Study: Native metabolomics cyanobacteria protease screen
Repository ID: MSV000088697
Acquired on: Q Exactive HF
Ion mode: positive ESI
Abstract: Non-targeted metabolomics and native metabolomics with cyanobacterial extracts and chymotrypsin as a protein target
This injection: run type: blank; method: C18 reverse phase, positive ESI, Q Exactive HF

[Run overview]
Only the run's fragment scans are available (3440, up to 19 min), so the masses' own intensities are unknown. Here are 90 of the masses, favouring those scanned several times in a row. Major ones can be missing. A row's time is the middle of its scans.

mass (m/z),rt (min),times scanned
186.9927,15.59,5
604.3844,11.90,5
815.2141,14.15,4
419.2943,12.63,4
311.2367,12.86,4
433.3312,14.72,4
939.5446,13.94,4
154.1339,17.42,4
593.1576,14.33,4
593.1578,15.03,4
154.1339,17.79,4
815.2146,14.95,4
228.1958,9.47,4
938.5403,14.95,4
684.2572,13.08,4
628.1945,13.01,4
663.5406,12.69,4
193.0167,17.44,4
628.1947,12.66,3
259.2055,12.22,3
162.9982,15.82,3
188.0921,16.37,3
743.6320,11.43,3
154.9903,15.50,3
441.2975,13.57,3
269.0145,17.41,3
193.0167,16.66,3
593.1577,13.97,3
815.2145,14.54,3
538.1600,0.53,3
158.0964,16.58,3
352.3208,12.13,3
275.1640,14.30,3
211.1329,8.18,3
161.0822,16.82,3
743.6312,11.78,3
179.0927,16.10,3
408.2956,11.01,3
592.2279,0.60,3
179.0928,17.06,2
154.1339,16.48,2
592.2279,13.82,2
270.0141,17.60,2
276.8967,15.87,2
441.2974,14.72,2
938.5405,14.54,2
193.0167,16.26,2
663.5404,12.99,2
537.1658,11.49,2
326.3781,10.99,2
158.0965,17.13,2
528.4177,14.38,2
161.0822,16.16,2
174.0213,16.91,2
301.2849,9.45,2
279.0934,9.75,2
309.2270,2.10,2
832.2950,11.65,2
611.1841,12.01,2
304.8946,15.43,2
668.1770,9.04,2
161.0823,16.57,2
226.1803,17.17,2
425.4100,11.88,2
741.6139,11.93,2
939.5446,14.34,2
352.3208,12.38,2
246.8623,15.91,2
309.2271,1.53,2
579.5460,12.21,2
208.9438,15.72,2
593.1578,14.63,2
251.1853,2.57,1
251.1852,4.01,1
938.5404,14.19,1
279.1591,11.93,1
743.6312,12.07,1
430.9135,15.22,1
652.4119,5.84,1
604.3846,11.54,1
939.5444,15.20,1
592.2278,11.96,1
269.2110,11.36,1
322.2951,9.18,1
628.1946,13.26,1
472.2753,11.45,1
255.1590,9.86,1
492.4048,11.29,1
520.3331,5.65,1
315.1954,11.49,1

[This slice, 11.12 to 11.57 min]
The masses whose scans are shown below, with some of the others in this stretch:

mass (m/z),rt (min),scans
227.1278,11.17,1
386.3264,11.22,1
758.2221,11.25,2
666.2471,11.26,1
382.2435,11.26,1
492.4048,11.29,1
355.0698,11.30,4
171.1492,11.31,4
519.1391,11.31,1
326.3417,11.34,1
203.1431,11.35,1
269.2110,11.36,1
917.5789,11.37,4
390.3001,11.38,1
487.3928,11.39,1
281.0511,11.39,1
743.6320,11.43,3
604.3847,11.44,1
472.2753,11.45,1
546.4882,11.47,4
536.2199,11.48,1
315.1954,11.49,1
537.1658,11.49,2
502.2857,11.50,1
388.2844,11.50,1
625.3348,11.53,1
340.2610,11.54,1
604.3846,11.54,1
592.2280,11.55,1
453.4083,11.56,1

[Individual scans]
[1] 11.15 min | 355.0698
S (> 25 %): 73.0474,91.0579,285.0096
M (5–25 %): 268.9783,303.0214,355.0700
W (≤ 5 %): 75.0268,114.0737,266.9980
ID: Likely siloxane background ion.

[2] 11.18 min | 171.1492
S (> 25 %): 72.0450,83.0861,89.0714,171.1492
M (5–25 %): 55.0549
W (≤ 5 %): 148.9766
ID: C9H19N2O+; most likely C9H18N2O as [M+H]+. No structure assigned.
Ranked candidates for C9H18N2O [M+H]+: 3-Cyclohexyl-1,1-dimethylurea, CN(C)C(=O)NC1CCCCC1, p=28%; none of these, p=72%
Assigned peaks: m/z 55.0549 C4H7+; m/z 72.0450 C3H6NO+; m/z 83.0861 C6H11+; m/z 89.0714 C3H9N2O+; m/z 171.1492 C9H19N2O+ (precursor)

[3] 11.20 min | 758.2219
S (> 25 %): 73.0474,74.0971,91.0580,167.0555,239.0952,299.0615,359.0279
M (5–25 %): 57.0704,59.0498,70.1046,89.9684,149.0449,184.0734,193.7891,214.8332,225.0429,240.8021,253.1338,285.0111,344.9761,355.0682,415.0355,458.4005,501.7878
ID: Likely siloxane background ion. This scan alone may not settle the call.

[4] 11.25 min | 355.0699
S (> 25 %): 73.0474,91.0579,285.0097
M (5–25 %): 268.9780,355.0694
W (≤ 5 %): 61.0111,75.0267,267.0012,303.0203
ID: Likely siloxane background ion.

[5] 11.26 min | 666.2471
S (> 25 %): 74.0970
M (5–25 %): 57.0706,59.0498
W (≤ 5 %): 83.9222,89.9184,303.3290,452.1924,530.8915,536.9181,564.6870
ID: Small ions: 74.0970 C4H12N+, 59.0498 C3H7O+, 57.0706 C4H9+. Tentative formulas, best first: C24H44NO20+ 0.45. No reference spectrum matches.

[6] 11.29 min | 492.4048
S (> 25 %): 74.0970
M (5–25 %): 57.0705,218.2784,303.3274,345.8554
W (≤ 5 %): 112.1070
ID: Tentative formulas, best first: C30H54NO4+ 0.61. If right, neutral C30H53NO4, [M+H]+. Assuming C30H54NO4+: assigned ions: 74.0970 C4H12N+, 57.0705 C4H9+. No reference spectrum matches.

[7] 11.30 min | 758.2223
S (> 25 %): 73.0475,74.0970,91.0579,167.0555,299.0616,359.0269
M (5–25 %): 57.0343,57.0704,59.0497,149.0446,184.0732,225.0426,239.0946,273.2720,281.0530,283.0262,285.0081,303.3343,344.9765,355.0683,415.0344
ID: Likely siloxane background ion.

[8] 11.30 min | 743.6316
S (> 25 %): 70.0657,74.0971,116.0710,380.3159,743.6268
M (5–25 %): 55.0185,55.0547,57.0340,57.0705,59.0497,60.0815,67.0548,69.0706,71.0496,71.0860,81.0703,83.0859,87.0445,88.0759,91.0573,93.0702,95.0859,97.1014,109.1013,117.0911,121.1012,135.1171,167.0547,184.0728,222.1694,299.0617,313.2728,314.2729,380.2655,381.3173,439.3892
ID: Small ions: 135.1171 C10H15+, 121.1012 C9H13+, 116.0710 C5H10NO2+, 109.1013 C8H13+, 97.1014 C7H13+, 95.0859 C7H11+, 93.0702 C7H9+, 88.0759 C4H10NO+, 87.0445 C4H7O2+, 83.0859 C6H11+, 81.0703 C6H9+, 74.0971 C4H12N+, 71.0860 C5H11+, 71.0496 C4H7O+, 70.0657 C4H8N+, 69.0706 C5H9+, 67.0548 C5H7+, 60.0815 C3H10N+, 59.0497 C3H7O+, 57.0705 C4H9+, 57.0340 C3H5O+, 55.0547 C4H7+, 55.0185 C3H3O+. Often a marker: 70.0657 (proline immonium); isomers are possible. No formula scored well. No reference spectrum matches.

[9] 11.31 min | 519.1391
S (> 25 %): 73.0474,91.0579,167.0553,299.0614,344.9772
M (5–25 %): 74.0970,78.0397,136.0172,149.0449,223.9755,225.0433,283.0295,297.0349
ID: Likely siloxane background ion.

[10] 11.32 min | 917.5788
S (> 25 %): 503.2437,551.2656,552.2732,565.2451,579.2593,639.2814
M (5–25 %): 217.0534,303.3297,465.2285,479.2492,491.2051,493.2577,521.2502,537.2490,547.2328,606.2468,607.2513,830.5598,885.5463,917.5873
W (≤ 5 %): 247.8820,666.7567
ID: Best ion formula, uncertain: C56H77N4O7+.
Ranked candidates for C56H76N4O7 [M+H]+: C=Cc1c(C)c2cc3nc(c4c5nc(cc6[nH]c(cc1[nH]2)c(C)c6CC)C(C)=C5C(=O)OC4(OC)C(=O)OC)C(CCC(=O)OCC=C(C)CCCC(C)CCCC(C)CCCC(C)C)C3C, p=27%; C=Cc1c2[nH]c(c1C)C=C1N=C(C(=C(O)C(=O)OC)C3=NC(=CC4=NC(=C2)C(C)=C4CC)C(C)=C3C(=O)OC)C(CCC(=O)OCC=C(C)CCCC(C)CCCC(C)CCCC(C)C)C1C, p=4%; none of these, p=69%
Assigned peaks: m/z 551.2656 C33H35N4O4+; m/z 565.2451 C33H33N4O5+; m/z 579.2593 C34H35N4O5+; m/z 639.2814 C36H39N4O7+; m/z 917.5873 C56H77N4O7+ (precursor)

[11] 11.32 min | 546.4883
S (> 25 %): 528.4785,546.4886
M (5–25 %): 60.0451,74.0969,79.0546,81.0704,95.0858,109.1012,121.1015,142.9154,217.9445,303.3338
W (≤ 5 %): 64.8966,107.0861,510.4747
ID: Best ion formula, uncertain: C35H64NO3+.
Assigned peaks: m/z 60.0451 C2H6NO+; m/z 74.0969 C4H12N+; m/z 79.0546 C6H7+; m/z 81.0704 C6H9+; m/z 95.0858 C7H11+; m/z 107.0861 C8H11+; m/z 109.1012 C8H13+; m/z 121.1015 C9H13+; m/z 528.4785 C35H62NO2+; m/z 546.4886 C35H64NO3+ (precursor)

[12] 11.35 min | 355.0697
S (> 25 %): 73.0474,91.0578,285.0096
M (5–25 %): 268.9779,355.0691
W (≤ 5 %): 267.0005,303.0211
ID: Likely siloxane background ion.

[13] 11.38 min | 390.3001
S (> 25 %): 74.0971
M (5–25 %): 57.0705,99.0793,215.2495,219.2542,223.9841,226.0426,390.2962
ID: Best ion formula, uncertain: C24H40NO3+.
Assigned peaks: m/z 57.0705 C4H9+; m/z 74.0971 C4H12N+

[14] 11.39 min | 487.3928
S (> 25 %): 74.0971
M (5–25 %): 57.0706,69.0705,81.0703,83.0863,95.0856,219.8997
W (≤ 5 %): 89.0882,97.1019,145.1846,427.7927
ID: Small ions: 95.0856 C7H11+, 83.0863 C6H11+, 81.0703 C6H9+, 74.0971 C4H12N+, 69.0705 C5H9+, 57.0706 C4H9+. Tentative formulas, best first: C27H55N2O3S+ 0.36. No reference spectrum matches.

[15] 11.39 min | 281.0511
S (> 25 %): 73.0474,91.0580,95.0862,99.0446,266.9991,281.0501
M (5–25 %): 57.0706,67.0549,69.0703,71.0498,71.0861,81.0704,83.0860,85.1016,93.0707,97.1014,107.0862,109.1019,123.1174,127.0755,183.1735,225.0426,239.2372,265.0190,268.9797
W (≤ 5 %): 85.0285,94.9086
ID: Likely siloxane background ion. This scan alone may not settle the call.

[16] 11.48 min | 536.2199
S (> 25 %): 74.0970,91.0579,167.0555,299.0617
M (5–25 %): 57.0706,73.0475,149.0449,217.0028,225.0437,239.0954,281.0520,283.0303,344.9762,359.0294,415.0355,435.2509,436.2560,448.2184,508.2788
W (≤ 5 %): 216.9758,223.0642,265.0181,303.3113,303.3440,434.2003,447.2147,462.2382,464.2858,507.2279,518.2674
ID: Likely siloxane background ion.

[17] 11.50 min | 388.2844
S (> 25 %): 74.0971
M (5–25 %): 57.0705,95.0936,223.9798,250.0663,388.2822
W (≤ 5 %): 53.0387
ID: Best ion formula, uncertain: C24H38NO3+.
Ranked candidates: CC(C)(C)NC(=O)C1CCC2C3CCC4=C(O)C(=O)CCC4(C)C3CCC12C as [M+H]+, p=34%; CC(C)(C)NC(=O)C1CCC2C3CCC4C(=O)C(=O)CCC4(C)C3CCC12C as [M+H]+, p=12%; CC(C)CCCC(C)CCOc1ccc(-c2cc(CO)ccc2CO)cc1 as [M+NH4]+, p=4%; CC(C)CCCC(C)CCOc1cccc(-c2cc(CO)ccc2CO)c1 as [M+NH4]+, p=3%; none of these, p=47%
Assigned peaks: m/z 53.0387 C4H5+; m/z 57.0705 C4H9+; m/z 74.0971 C4H12N+; m/z 388.2822 C24H38NO3+ (precursor)

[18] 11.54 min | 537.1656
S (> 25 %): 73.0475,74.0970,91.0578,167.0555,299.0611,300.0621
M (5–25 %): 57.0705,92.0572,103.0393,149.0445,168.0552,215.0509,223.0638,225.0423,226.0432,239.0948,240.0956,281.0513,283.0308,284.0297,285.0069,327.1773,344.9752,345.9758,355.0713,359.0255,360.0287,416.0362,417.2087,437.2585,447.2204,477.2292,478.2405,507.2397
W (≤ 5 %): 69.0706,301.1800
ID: Likely siloxane background ion.

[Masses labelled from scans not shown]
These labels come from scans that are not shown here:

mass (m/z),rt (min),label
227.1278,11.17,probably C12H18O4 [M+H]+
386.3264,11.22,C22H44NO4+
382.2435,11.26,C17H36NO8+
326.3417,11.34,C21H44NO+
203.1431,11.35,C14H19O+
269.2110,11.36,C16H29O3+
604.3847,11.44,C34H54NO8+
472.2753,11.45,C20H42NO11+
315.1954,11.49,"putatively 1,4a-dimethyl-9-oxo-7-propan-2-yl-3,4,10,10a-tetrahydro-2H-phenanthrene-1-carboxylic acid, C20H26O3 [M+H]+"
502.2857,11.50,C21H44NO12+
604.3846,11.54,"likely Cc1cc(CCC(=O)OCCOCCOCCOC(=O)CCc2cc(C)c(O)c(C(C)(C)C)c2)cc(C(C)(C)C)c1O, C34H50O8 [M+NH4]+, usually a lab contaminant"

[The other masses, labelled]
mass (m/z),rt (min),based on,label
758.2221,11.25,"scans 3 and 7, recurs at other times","probably a siloxane background ion (perhaps background, or a peak's tail)"
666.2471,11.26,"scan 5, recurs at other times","unlabelled (perhaps background, or a peak's tail)"
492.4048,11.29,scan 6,unlabelled
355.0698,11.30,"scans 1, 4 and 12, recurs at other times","probably a siloxane background ion (perhaps background, or a peak's tail)"
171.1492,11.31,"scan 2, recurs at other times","probably C9H18N2O [M+H]+ (perhaps background, or a peak's tail)"
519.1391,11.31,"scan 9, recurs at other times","probably a siloxane background ion (perhaps background, or a peak's tail)"
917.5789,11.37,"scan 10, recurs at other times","tentatively C56H77N4O7+ (perhaps background, or a peak's tail)"
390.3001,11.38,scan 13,tentatively C24H40NO3+
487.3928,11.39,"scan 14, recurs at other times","unlabelled (perhaps background, or a peak's tail)"
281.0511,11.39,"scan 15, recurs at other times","probably a siloxane background ion (perhaps background, or a peak's tail)"
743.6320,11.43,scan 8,unlabelled
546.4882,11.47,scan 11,tentatively C35H64NO3+
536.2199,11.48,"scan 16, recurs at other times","probably a siloxane background ion (perhaps background, or a peak's tail)"
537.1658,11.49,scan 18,probably a siloxane background ion
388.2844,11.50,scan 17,tentatively C24H38NO3+
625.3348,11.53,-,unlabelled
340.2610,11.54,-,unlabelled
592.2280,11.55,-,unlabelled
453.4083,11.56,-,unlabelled